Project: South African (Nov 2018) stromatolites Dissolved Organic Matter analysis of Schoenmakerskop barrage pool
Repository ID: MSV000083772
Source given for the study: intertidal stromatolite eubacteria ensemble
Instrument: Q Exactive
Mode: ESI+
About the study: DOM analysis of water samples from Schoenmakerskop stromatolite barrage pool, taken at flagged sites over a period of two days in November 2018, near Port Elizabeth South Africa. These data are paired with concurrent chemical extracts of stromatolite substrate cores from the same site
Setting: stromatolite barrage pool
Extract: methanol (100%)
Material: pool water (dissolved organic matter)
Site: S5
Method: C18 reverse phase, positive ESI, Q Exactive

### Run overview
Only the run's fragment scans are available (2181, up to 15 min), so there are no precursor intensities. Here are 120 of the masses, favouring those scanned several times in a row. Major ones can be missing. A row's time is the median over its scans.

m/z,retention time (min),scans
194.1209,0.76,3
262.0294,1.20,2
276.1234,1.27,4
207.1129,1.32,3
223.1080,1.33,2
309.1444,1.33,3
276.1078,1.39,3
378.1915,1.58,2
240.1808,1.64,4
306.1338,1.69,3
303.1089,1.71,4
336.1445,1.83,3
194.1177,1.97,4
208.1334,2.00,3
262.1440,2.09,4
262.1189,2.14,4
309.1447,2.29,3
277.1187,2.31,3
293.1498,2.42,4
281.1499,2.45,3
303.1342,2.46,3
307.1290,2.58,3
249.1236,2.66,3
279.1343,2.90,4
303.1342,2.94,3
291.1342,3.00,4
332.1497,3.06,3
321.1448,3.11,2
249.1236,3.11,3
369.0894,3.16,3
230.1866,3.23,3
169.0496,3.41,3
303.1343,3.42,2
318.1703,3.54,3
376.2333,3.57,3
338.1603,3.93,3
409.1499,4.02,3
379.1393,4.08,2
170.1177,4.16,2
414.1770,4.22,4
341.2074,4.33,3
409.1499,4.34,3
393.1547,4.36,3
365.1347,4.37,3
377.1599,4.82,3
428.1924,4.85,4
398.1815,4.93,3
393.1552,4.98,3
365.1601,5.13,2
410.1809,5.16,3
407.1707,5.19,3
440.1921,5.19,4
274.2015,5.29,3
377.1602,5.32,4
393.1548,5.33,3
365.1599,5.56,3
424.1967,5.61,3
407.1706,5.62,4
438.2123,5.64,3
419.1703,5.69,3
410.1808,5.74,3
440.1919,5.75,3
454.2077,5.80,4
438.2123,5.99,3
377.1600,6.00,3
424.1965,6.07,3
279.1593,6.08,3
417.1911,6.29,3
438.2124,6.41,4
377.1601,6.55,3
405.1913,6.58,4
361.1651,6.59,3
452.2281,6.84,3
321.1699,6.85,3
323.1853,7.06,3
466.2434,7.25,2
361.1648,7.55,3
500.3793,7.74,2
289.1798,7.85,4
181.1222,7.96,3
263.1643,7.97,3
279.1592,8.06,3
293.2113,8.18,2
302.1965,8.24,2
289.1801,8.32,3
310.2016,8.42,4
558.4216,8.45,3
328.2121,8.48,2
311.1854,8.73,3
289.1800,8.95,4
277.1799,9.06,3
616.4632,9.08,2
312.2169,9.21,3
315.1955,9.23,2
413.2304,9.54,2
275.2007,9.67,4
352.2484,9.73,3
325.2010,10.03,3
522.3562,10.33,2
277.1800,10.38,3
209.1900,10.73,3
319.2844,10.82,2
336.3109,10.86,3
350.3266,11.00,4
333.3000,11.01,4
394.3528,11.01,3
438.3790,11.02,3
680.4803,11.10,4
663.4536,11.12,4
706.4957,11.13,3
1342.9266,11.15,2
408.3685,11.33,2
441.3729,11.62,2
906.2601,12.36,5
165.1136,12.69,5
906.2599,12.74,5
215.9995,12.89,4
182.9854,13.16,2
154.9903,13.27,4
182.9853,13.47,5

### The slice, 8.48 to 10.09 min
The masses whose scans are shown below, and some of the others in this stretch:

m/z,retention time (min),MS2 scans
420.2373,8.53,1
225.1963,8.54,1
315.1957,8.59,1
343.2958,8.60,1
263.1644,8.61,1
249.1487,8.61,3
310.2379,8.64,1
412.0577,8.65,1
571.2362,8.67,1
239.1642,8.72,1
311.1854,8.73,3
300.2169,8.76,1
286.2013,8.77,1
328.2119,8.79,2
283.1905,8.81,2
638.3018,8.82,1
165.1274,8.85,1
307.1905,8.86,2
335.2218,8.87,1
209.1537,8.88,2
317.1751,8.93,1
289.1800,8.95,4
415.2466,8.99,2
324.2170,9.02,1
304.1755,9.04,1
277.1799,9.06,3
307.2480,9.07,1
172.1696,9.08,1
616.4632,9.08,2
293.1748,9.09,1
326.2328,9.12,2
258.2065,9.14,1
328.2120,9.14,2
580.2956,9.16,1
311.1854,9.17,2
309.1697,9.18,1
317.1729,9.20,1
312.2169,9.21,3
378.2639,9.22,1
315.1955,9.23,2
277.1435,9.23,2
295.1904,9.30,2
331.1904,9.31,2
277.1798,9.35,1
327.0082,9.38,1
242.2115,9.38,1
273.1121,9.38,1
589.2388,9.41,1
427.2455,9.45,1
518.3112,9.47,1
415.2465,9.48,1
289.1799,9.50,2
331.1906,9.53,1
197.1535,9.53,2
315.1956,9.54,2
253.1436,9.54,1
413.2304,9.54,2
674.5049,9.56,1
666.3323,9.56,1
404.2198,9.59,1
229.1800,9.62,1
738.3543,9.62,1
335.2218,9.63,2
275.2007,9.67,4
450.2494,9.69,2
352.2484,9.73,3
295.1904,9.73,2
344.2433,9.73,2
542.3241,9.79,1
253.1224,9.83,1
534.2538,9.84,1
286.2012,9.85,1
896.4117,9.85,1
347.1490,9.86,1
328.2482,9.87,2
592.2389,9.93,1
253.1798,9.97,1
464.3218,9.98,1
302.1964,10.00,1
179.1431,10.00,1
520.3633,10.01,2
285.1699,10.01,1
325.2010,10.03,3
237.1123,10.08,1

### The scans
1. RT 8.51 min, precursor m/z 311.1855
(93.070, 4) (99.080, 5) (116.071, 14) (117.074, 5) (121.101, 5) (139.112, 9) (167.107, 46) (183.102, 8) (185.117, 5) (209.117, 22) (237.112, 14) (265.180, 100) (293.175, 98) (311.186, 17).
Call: Composition C17H27O5+; not identified further. A better scan would help confirm this.
Peak formulas, by exact mass: 93.070 = C7H9+; 99.080 = C6H11O+; 139.112 = C9H15O+; 167.107 = C10H15O2+; 183.102 = C10H15O3+; 185.117 = C10H17O3+; 209.117 = C12H17O3+; 237.112 = C13H17O4+ (loss of C4H10O); 265.180 = C16H25O3+ (loss of CH2O2); 293.175 = C17H25O4+ (loss of H2O); 311.186 = precursor

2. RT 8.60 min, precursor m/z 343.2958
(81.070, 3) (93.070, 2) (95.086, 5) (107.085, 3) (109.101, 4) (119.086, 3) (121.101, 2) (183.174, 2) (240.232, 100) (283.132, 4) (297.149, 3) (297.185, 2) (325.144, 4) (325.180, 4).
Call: Composition C19H39N2O3+; not identified further.
Peak formulas, by exact mass: 95.086 = C7H11+; 240.232 = C15H30NO+

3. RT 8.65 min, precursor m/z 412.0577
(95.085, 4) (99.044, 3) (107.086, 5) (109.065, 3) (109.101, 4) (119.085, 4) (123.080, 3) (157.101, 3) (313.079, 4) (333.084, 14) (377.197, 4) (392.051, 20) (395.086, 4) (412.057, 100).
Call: Tentatively Carboxylic acid celecoxib, NS(=O)(=O)c1ccc(-n2nc(C(F)(F)F)cc2-c2ccc(C(=O)O)cc2)cc1 or a related isomer (C17H12F3N3O4S, [M+H]+).
Peak formulas, by exact mass: 95.085 = C7H11+; 99.044 = C5H7O2+; 107.086 = C8H11+; 109.065 = C7H9O+; 119.085 = C9H11+; 157.101 = C12H13+; 333.084 = C17H12F3N2O2+ (loss of HNO2S); 392.051 = C17H12F2N3O4S+ (loss of HF); 412.057 = precursor
Ranked candidates for C17H12F3N3O4S [M+H]+: Carboxylic acid celecoxib, NS(=O)(=O)c1ccc(-n2nc(C(F)(F)F)cc2-c2ccc(C(=O)O)cc2)cc1, p=42%; other, p=58%

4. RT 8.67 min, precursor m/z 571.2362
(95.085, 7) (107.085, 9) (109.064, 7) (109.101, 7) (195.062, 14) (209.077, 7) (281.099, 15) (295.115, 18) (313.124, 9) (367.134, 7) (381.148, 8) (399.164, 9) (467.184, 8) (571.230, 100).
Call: Fragments with one fitting formula: 109.101 C8H13+, 109.064 C7H9O+.

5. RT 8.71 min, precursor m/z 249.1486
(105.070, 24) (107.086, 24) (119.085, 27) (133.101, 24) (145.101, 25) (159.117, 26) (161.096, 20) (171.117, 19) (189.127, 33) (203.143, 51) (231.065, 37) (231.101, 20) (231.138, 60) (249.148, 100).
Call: C15H21O3+; most likely C15H20O3 as [M+H]+. No structure assigned. Likely class: Prenol lipids.
Peak formulas, by exact mass: 105.070 = C8H9+; 107.086 = C8H11+; 119.085 = C9H11+; 145.101 = C11H13+; 159.117 = C12H15+ (loss of C3H6O3); 161.096 = C11H13O+ (loss of C4H8O2); 171.117 = C13H15+ (loss of C2H6O3); 189.127 = C13H17O+ (loss of C2H4O2); 203.143 = C14H19O+ (loss of CH2O2); 231.138 = C15H19O2+ (loss of H2O); 249.148 = precursor

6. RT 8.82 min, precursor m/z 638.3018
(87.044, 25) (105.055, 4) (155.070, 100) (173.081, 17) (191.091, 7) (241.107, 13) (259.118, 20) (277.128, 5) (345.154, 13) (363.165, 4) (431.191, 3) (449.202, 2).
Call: [M+NH4]+ of C28H44O15, probably CC(O)CC(=O)OC(C)CC(=O)OC(C)CC(=O)OC(C)CC(=O)OC(C)CC(=O)OC(C)CC(=O)OC(C)CC(=O)O.
Peak formulas, by exact mass: 87.044 = C4H7O2+; 155.070 = C8H11O3+; 173.081 = C8H13O4+; 191.091 = C8H15O5+; 241.107 = C12H17O5+; 259.118 = C12H19O6+; 277.128 = C12H21O7+; 345.154 = C16H25O8+; 363.165 = C16H27O9+
Ranked candidates for C28H44O15 [M+NH4]+: CC(O)CC(=O)OC(C)CC(=O)OC(C)CC(=O)OC(C)CC(=O)OC(C)CC(=O)OC(C)CC(=O)OC(C)CC(=O)O, p=75%; other, p=25%

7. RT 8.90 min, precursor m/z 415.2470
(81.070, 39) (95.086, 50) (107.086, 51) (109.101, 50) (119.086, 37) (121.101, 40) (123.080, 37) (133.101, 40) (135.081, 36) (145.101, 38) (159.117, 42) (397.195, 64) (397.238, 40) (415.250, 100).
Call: Best ion formula, uncertain: C18H40O8P+. A better scan would help confirm this.
Peak formulas, by exact mass: 81.070 = C6H9+; 95.086 = C7H11+; 107.086 = C8H11+; 109.101 = C8H13+; 119.086 = C9H11+; 145.101 = C11H13+; 159.117 = C12H15+; 415.250 = precursor

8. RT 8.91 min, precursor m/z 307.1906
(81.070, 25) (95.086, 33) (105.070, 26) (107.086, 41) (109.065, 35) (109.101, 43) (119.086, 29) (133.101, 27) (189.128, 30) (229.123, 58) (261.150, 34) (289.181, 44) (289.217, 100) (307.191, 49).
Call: Composition C18H27O4+; not identified further.
Peak formulas, by exact mass: 81.070 = C6H9+; 95.086 = C7H11+; 105.070 = C8H9+; 107.086 = C8H11+; 109.065 = C7H9O+; 109.101 = C8H13+; 119.086 = C9H11+; 189.128 = C13H17O+; 229.123 = C15H17O2+; 307.191 = precursor

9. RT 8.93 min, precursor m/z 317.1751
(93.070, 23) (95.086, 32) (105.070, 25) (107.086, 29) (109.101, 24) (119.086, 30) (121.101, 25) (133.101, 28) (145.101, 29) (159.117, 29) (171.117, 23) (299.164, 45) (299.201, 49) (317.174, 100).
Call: Composition C19H25O4+; not identified further.
Peak formulas, by exact mass: 93.070 = C7H9+; 95.086 = C7H11+; 105.070 = C8H9+; 107.086 = C8H11+; 109.101 = C8H13+; 119.086 = C9H11+; 145.101 = C11H13+; 159.117 = C12H15+; 171.117 = C13H15+; 299.164 = C19H23O3+ (loss of H2O); 317.174 = precursor

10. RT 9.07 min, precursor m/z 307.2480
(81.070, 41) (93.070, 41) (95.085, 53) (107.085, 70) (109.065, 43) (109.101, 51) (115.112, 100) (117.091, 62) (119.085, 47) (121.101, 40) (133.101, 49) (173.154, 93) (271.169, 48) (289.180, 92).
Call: C16H35O5+; most likely C16H34O5 as [M+H]+. No structure assigned.
Peak formulas, by exact mass: 81.070 = C6H9+; 93.070 = C7H9+; 95.085 = C7H11+; 107.085 = C8H11+; 109.065 = C7H9O+; 109.101 = C8H13+; 115.112 = C7H15O+; 117.091 = C6H13O2+; 119.085 = C9H11+; 173.154 = C10H21O2+
Ranked candidates for C16H34O5 [M+H]+: CCCCOCC(C)OCC(C)OCC(C)OCC(C)O, p=9%; 2-[2-[2-(2-butoxypropoxy)propoxy]propoxy]propan-1-ol, CCCCOC(C)COC(C)COC(C)COC(C)CO, p=3%; other, p=88%

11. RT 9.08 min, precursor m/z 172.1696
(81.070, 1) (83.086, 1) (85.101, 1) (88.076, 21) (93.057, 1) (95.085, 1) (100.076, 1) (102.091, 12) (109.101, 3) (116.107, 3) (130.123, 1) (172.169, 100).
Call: C10H22NO+; most likely C10H21NO as [M+H]+. No structure assigned.
Peak formulas, by exact mass: 81.070 = C6H9+; 85.101 = C6H13+ (loss of C4H9NO); 88.076 = C4H10NO+ (loss of C6H12); 95.085 = C7H11+; 100.076 = C5H10NO+ (loss of C5H12); 102.091 = C5H12NO+ (loss of C5H10); 109.101 = C8H13+; 116.107 = C6H14NO+ (loss of C4H8); 172.169 = precursor
Ranked candidates for C10H21NO [M+H]+: Decanamide, CCCCCCCCCC(N)=O, p=20%; other, p=80%

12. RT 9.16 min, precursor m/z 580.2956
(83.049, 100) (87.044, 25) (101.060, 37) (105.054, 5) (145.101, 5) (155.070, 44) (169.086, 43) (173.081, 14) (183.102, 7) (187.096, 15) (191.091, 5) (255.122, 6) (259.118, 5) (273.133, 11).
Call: C26H46NO13+; most likely C26H42O13 as [M+NH4]+. No structure assigned. Likely class: Carboxylic acids and derivatives.
Peak formulas, by exact mass: 83.049 = C5H7O+; 87.044 = C4H7O2+; 101.060 = C5H9O2+; 105.054 = C4H9O3+; 145.101 = C11H13+; 155.070 = C8H11O3+; 169.086 = C9H13O3+; 173.081 = C8H13O4+; 183.102 = C10H15O3+; 187.096 = C9H15O4+; 191.091 = C8H15O5+; 255.122 = C13H19O5+; 259.118 = C12H19O6+; 273.133 = C13H21O6+

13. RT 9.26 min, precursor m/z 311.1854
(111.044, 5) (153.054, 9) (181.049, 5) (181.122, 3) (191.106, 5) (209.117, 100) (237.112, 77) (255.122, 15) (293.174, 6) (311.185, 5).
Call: C17H27O5+; most likely C17H26O5 as [M+H]+. No structure assigned.
Peak formulas, by exact mass: 111.044 = C6H7O2+; 153.054 = C8H9O3+; 181.049 = C9H9O4+; 191.106 = C12H15O2+; 209.117 = C12H17O3+; 237.112 = C13H17O4+ (loss of C4H10O); 255.122 = C13H19O5+ (loss of C4H8); 293.174 = C17H25O4+ (loss of H2O); 311.185 = precursor

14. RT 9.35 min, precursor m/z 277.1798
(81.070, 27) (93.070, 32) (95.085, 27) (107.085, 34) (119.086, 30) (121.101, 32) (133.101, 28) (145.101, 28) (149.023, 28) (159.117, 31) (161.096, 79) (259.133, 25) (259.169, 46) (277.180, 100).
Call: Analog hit: Walleminone | C=C1CC(O)C(O)C(C)C(=O)CC2C1CC2(C)C | [M+H-H2O]+ | delta +42.0106 | +C2H2O. That gives C17H25O3+. The scaffold is a hypothesis.
Peak formulas, by exact mass: 81.070 = C6H9+; 93.070 = C7H9+; 95.085 = C7H11+; 107.085 = C8H11+; 119.086 = C9H11+; 145.101 = C11H13+; 159.117 = C12H15+; 161.096 = C11H13O+; 259.169 = C17H23O2+ (loss of H2O); 277.180 = precursor

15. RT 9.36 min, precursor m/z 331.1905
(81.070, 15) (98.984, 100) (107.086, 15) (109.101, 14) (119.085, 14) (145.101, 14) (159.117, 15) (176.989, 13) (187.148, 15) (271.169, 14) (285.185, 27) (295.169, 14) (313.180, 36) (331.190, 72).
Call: Composition C20H27O4+; not identified further.
Peak formulas, by exact mass: 81.070 = C6H9+; 107.086 = C8H11+; 109.101 = C8H13+; 119.085 = C9H11+; 145.101 = C11H13+; 159.117 = C12H15+; 187.148 = C14H19+; 271.169 = C18H23O2+ (loss of C2H4O2); 285.185 = C19H25O2+ (loss of CH2O2); 295.169 = C20H23O2+ (loss of 2 H2O); 313.180 = C20H25O3+ (loss of H2O); 331.190 = precursor

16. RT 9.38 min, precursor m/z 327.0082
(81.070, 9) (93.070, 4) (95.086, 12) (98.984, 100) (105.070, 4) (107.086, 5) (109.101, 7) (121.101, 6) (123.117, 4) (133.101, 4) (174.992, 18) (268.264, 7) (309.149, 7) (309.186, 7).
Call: Best ion formula, uncertain: C9H19Cl3O4P+. This spectrum alone may not be enough to confirm it.
Peak formulas, by exact mass: 81.070 = C6H9+; 93.070 = C7H9+; 95.086 = C7H11+; 107.086 = C8H11+; 109.101 = C8H13+

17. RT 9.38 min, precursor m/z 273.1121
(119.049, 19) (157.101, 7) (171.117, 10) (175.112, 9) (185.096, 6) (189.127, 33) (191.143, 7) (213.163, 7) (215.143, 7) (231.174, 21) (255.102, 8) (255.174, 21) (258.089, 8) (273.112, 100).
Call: Composition C16H17O4+; not identified further.
Peak formulas, by exact mass: 119.049 = C8H7O+; 157.101 = C12H13+; 171.117 = C13H15+; 175.112 = C12H15O+ (loss of C4H2O3); 185.096 = C13H13O+ (loss of C3H4O3); 189.127 = C13H17O+ (loss of C3O3); 255.102 = C16H15O3+ (loss of H2O); 258.089 = C15H14O4+•; 273.112 = precursor

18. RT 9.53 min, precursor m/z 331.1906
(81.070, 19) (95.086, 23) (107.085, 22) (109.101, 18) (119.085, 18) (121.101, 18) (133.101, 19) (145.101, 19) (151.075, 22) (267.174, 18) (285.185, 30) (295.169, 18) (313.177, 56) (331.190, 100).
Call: Composition C20H27O4+; not identified further.
Peak formulas, by exact mass: 81.070 = C6H9+; 95.086 = C7H11+; 107.085 = C8H11+; 109.101 = C8H13+; 119.085 = C9H11+; 145.101 = C11H13+; 151.075 = C9H11O2+; 267.174 = C19H23O+ (loss of CH2O2 + H2O); 285.185 = C19H25O2+ (loss of CH2O2); 295.169 = C20H23O2+ (loss of 2 H2O); 331.190 = precursor

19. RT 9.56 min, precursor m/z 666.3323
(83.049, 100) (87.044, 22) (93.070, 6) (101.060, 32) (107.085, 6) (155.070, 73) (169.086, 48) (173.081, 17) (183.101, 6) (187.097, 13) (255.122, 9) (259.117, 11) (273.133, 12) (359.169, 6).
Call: C30H52NO15+; most likely C30H48O15 as [M+NH4]+. No structure assigned.
Peak formulas, by exact mass: 83.049 = C5H7O+; 87.044 = C4H7O2+; 93.070 = C7H9+; 101.060 = C5H9O2+; 107.085 = C8H11+; 155.070 = C8H11O3+; 169.086 = C9H13O3+; 173.081 = C8H13O4+; 183.101 = C10H15O3+; 187.097 = C9H15O4+; 255.122 = C13H19O5+; 259.117 = C12H19O6+; 273.133 = C13H21O6+; 359.169 = C17H27O8+

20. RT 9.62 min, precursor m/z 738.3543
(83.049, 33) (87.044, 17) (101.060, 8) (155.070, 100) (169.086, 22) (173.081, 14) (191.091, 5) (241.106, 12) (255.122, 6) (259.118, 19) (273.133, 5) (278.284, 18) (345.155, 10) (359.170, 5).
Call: C33H56NO17+; most likely C33H52O17 as [M+NH4]+. No structure assigned. Likely class: Carboxylic acids and derivatives.
Peak formulas, by exact mass: 83.049 = C5H7O+; 87.044 = C4H7O2+; 101.060 = C5H9O2+; 155.070 = C8H11O3+; 169.086 = C9H13O3+; 173.081 = C8H13O4+; 191.091 = C8H15O5+; 241.106 = C12H17O5+; 255.122 = C13H19O5+; 259.118 = C12H19O6+; 273.133 = C13H21O6+; 278.284 = C19H36N+; 345.155 = C16H25O8+; 359.170 = C17H27O8+

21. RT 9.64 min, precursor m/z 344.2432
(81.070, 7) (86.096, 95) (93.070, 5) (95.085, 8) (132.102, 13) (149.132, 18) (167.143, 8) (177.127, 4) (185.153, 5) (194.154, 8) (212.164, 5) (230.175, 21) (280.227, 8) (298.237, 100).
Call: C18H34NO5+; most likely C18H33NO5 as [M+H]+. No structure assigned.
Peak formulas, by exact mass: 81.070 = C6H9+; 86.096 = C5H12N+; 93.070 = C7H9+; 95.085 = C7H11+; 132.102 = C6H14NO2+; 149.132 = C11H17+; 167.143 = C11H19O+; 185.153 = C11H21O2+; 194.154 = C12H20NO+; 212.164 = C12H22NO2+; 230.175 = C12H24NO3+; 280.227 = C17H30NO2+ (loss of CH2O2 + H2O); 298.237 = C17H32NO3+ (loss of CH2O2)

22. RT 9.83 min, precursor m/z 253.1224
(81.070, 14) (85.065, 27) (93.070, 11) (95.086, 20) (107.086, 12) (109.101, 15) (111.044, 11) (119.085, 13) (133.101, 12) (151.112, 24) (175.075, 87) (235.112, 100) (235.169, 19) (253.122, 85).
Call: Composition C17H17O2+; not identified further.
Peak formulas, by exact mass: 81.070 = C6H9+; 85.065 = C5H9O+; 93.070 = C7H9+; 95.086 = C7H11+; 107.086 = C8H11+; 111.044 = C6H7O2+; 119.085 = C9H11+; 175.075 = C11H11O2+ (loss of C6H6); 235.112 = C17H15O+ (loss of H2O); 253.122 = precursor

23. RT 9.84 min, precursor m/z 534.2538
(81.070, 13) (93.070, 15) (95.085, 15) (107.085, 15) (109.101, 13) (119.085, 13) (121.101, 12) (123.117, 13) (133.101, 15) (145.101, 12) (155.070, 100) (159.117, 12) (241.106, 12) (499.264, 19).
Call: C24H40NO12+; most likely C24H36O12 as [M+NH4]+. No structure assigned.
Peak formulas, by exact mass: 81.070 = C6H9+; 93.070 = C7H9+; 95.085 = C7H11+; 107.085 = C8H11+; 109.101 = C8H13+; 119.085 = C9H11+; 123.117 = C9H15+; 145.101 = C11H13+; 155.070 = C8H11O3+; 159.117 = C12H15+
Ranked candidates for C24H36O12 [M+NH4]+: CC1CC(=O)OC(C)CC(=O)OC(C)CC(=O)OC(C)CC(=O)OC(C)CC(=O)OC(C)CC(=O)O1, p=37%; other, p=63%

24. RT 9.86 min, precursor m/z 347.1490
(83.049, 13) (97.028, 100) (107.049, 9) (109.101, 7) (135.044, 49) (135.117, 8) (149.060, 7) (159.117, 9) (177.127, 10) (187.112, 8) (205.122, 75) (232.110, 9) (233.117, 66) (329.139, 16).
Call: Composition C19H23O6+; not identified further.
Peak formulas, by exact mass: 83.049 = C5H7O+; 97.028 = C5H5O2+; 107.049 = C7H7O+; 109.101 = C8H13+; 135.044 = C8H7O2+; 135.117 = C10H15+; 149.060 = C9H9O2+; 159.117 = C12H15+; 177.127 = C12H17O+; 187.112 = C13H15O+; 205.122 = C13H17O2+; 233.117 = C14H17O3+; 329.139 = C19H21O5+ (loss of H2O)

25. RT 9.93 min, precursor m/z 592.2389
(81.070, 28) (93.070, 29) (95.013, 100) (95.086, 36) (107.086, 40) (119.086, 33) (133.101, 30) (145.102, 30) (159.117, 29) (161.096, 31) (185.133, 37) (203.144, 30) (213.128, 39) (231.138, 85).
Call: C29H38NO12+; most likely C29H34O12 as [M+NH4]+. No structure assigned.
Peak formulas, by exact mass: 81.070 = C6H9+; 93.070 = C7H9+; 95.013 = C5H3O2+; 95.086 = C7H11+; 107.086 = C8H11+; 119.086 = C9H11+; 145.102 = C11H13+; 159.117 = C12H15+; 161.096 = C11H13O+; 185.133 = C14H17+; 203.144 = C14H19O+; 213.128 = C15H17O+; 231.138 = C15H19O2+

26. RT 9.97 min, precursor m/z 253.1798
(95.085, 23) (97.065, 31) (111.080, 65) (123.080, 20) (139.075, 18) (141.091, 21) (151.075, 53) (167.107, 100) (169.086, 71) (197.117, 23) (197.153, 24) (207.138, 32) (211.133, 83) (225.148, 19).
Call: C15H25O3+; most likely C15H24O3 as [M+H]+. No structure assigned.
Peak formulas, by exact mass: 95.085 = C7H11+; 97.065 = C6H9O+; 111.080 = C7H11O+; 139.075 = C8H11O2+; 141.091 = C8H13O2+; 151.075 = C9H11O2+; 167.107 = C10H15O2+ (loss of C5H10O); 169.086 = C9H13O3+ (loss of C6H12); 197.117 = C11H17O3+ (loss of C4H8); 197.153 = C12H21O2+ (loss of C3H4O); 207.138 = C13H19O2+ (loss of C2H6O); 211.133 = C12H19O3+ (loss of C3H6); 225.148 = C13H21O3+ (loss of C2H4)

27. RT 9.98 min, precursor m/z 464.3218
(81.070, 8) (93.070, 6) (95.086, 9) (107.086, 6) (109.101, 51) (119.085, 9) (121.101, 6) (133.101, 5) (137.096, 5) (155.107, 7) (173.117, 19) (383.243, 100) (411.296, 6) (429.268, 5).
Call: C23H46NO8+; most likely C23H42O8 as [M+NH4]+. No structure assigned.
Peak formulas, by exact mass: 81.070 = C6H9+; 93.070 = C7H9+; 95.086 = C7H11+; 107.086 = C8H11+; 109.101 = C8H13+; 119.085 = C9H11+; 137.096 = C9H13O+; 155.107 = C9H15O2+; 173.117 = C9H17O3+; 383.243 = C21H35O6+; 411.296 = C20H43O8+ (loss of C3H3N)

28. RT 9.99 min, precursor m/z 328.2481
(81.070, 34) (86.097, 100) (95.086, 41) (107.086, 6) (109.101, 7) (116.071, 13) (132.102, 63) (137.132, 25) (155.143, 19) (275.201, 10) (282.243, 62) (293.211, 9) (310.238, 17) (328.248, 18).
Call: Composition C18H34NO4+; not identified further. Likely class: Carboxylic acids and derivatives.
Peak formulas, by exact mass: 81.070 = C6H9+; 86.097 = C5H12N+; 95.086 = C7H11+; 107.086 = C8H11+; 109.101 = C8H13+; 116.071 = C5H10NO2+; 132.102 = C6H14NO2+; 137.132 = C10H17+; 155.143 = C10H19O+; 275.201 = C18H27O2+ (loss of 2 H2O + NH3); 282.243 = C17H32NO2+ (loss of CH2O2); 293.211 = C18H29O3+ (loss of H2O + NH3); 310.238 = C18H32NO3+ (loss of H2O); 328.248 = precursor

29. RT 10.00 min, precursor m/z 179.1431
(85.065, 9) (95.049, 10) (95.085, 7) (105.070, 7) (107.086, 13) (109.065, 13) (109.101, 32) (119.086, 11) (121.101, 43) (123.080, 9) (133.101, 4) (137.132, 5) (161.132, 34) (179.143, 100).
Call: Composition C12H19O+; not identified further.
Peak formulas, by exact mass: 85.065 = C5H9O+ (loss of C7H10); 95.049 = C6H7O+ (loss of C6H12); 95.085 = C7H11+ (loss of C5H8O); 105.070 = C8H9+ (loss of C4H10O); 107.086 = C8H11+ (loss of C4H8O); 109.065 = C7H9O+ (loss of C5H10); 109.101 = C8H13+ (loss of C4H6O); 119.086 = C9H11+ (loss of C3H8O); 137.132 = C10H17+ (loss of C2H2O); 161.132 = C12H17+ (loss of H2O); 179.143 = precursor

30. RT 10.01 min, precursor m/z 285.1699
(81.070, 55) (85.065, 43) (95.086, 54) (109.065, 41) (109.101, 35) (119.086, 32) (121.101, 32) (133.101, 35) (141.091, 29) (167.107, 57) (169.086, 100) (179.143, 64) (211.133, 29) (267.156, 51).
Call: Composition C15H25O5+; not identified further.
Peak formulas, by exact mass: 81.070 = C6H9+; 85.065 = C5H9O+; 95.086 = C7H11+; 109.065 = C7H9O+; 109.101 = C8H13+; 119.086 = C9H11+; 141.091 = C8H13O2+; 167.107 = C10H15O2+; 169.086 = C9H13O3+; 179.143 = C12H19O+; 211.133 = C12H19O3+ (loss of C3H6O2)

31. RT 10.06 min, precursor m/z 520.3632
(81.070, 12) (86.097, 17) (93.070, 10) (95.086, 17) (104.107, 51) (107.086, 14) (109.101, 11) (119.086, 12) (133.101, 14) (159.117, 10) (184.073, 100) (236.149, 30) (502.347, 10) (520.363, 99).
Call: lyso-DGTS or lyso-DGTA betaine lipid; LDGTS 20:5; C30H49NO6; [M+H]+.
Peak formulas, by exact mass: 81.070 = C6H9+; 93.070 = C7H9+; 95.086 = C7H11+; 107.086 = C8H11+; 109.101 = C8H13+; 119.086 = C9H11+; 159.117 = C12H15+; 236.149 = C10H22NO5+; 520.363 = precursor

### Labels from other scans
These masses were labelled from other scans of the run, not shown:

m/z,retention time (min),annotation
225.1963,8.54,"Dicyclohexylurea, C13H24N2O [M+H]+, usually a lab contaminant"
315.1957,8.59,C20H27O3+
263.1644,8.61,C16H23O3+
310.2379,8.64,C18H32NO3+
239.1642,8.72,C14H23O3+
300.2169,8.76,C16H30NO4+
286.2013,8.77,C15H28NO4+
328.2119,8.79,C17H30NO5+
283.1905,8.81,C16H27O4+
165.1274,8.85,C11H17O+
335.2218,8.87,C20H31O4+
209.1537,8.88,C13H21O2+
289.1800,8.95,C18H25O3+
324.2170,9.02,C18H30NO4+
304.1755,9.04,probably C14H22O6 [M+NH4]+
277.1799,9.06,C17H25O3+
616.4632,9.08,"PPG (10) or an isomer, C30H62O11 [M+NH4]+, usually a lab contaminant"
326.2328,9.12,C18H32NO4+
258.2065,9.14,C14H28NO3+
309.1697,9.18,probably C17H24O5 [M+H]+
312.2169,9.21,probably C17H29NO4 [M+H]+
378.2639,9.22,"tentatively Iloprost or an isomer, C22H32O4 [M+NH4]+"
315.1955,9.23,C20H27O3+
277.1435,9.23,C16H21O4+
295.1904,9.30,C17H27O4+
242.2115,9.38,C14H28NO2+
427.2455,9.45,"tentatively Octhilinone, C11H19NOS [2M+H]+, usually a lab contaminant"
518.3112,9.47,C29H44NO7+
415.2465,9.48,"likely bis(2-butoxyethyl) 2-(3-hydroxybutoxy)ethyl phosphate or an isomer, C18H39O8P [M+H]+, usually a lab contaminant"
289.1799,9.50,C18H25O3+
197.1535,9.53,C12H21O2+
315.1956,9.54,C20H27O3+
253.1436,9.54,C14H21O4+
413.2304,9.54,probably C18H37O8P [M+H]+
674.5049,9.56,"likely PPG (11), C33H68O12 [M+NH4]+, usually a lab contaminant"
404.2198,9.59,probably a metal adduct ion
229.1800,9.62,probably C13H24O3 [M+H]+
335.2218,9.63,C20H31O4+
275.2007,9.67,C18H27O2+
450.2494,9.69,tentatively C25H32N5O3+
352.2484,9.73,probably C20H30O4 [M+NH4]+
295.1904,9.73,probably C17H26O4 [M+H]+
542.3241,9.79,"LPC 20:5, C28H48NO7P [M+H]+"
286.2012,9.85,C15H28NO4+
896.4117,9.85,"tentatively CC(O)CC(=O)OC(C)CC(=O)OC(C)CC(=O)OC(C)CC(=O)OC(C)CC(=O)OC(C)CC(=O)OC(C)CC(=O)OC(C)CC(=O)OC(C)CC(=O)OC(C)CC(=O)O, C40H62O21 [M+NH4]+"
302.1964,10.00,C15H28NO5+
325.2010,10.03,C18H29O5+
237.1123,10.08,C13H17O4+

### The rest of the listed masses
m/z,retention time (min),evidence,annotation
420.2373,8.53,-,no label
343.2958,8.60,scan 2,C19H39N2O3+
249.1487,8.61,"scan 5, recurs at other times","probably C15H20O3 [M+H]+ (perhaps background, or a peak's tail)"
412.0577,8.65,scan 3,"tentatively Carboxylic acid celecoxib or an isomer, C17H12F3N3O4S [M+H]+"
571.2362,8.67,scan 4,no label
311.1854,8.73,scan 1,probably C17H27O5+
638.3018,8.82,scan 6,"likely CC(O)CC(=O)OC(C)CC(=O)OC(C)CC(=O)OC(C)CC(=O)OC(C)CC(=O)OC(C)CC(=O)OC(C)CC(=O)O, C28H44O15 [M+NH4]+, usually a lab contaminant"
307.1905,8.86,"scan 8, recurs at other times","C18H27O4+ (perhaps background, or a peak's tail)"
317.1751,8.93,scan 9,C19H25O4+
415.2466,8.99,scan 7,tentatively C18H40O8P+
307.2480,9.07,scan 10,probably C16H34O5 [M+H]+
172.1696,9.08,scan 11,probably C10H21NO [M+H]+
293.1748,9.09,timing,probably [M+H-H2O]+ of the molecule that gives 311.1854 (C17H26O5)
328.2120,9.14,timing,probably [M+NH4]+ of the molecule that gives 311.1854 (C17H26O5)
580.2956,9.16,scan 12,probably C26H42O13 [M+NH4]+
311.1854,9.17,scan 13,probably C17H26O5 [M+H]+
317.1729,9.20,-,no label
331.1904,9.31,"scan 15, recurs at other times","C20H27O4+ (perhaps background, or a peak's tail)"
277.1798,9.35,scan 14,C17H25O3+
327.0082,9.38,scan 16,tentatively C9H19Cl3O4P+
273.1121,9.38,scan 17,C16H17O4+
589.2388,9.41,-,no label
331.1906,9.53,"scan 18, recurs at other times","C20H27O4+ (perhaps background, or a peak's tail)"
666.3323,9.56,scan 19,probably C30H48O15 [M+NH4]+
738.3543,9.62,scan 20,probably C33H52O17 [M+NH4]+
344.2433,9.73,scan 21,probably C18H33NO5 [M+H]+
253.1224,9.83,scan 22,C17H17O2+
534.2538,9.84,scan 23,probably C24H36O12 [M+NH4]+
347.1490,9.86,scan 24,C19H23O6+
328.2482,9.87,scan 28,C18H34NO4+
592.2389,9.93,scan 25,probably C29H34O12 [M+NH4]+
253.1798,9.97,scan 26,probably C15H24O3 [M+H]+
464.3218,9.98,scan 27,probably C23H42O8 [M+NH4]+
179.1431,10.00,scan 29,C12H19O+
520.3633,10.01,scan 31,"LDGTS 20:5, C30H49NO6 [M+H]+"
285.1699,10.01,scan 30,C15H25O5+

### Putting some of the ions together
- At 9.17 min, 3 masses probably come from one molecule, C17H26O5: 311.1854 [M+H]+, 328.2120 [M+NH4]+ and 293.1748 [M+H-H2O]+.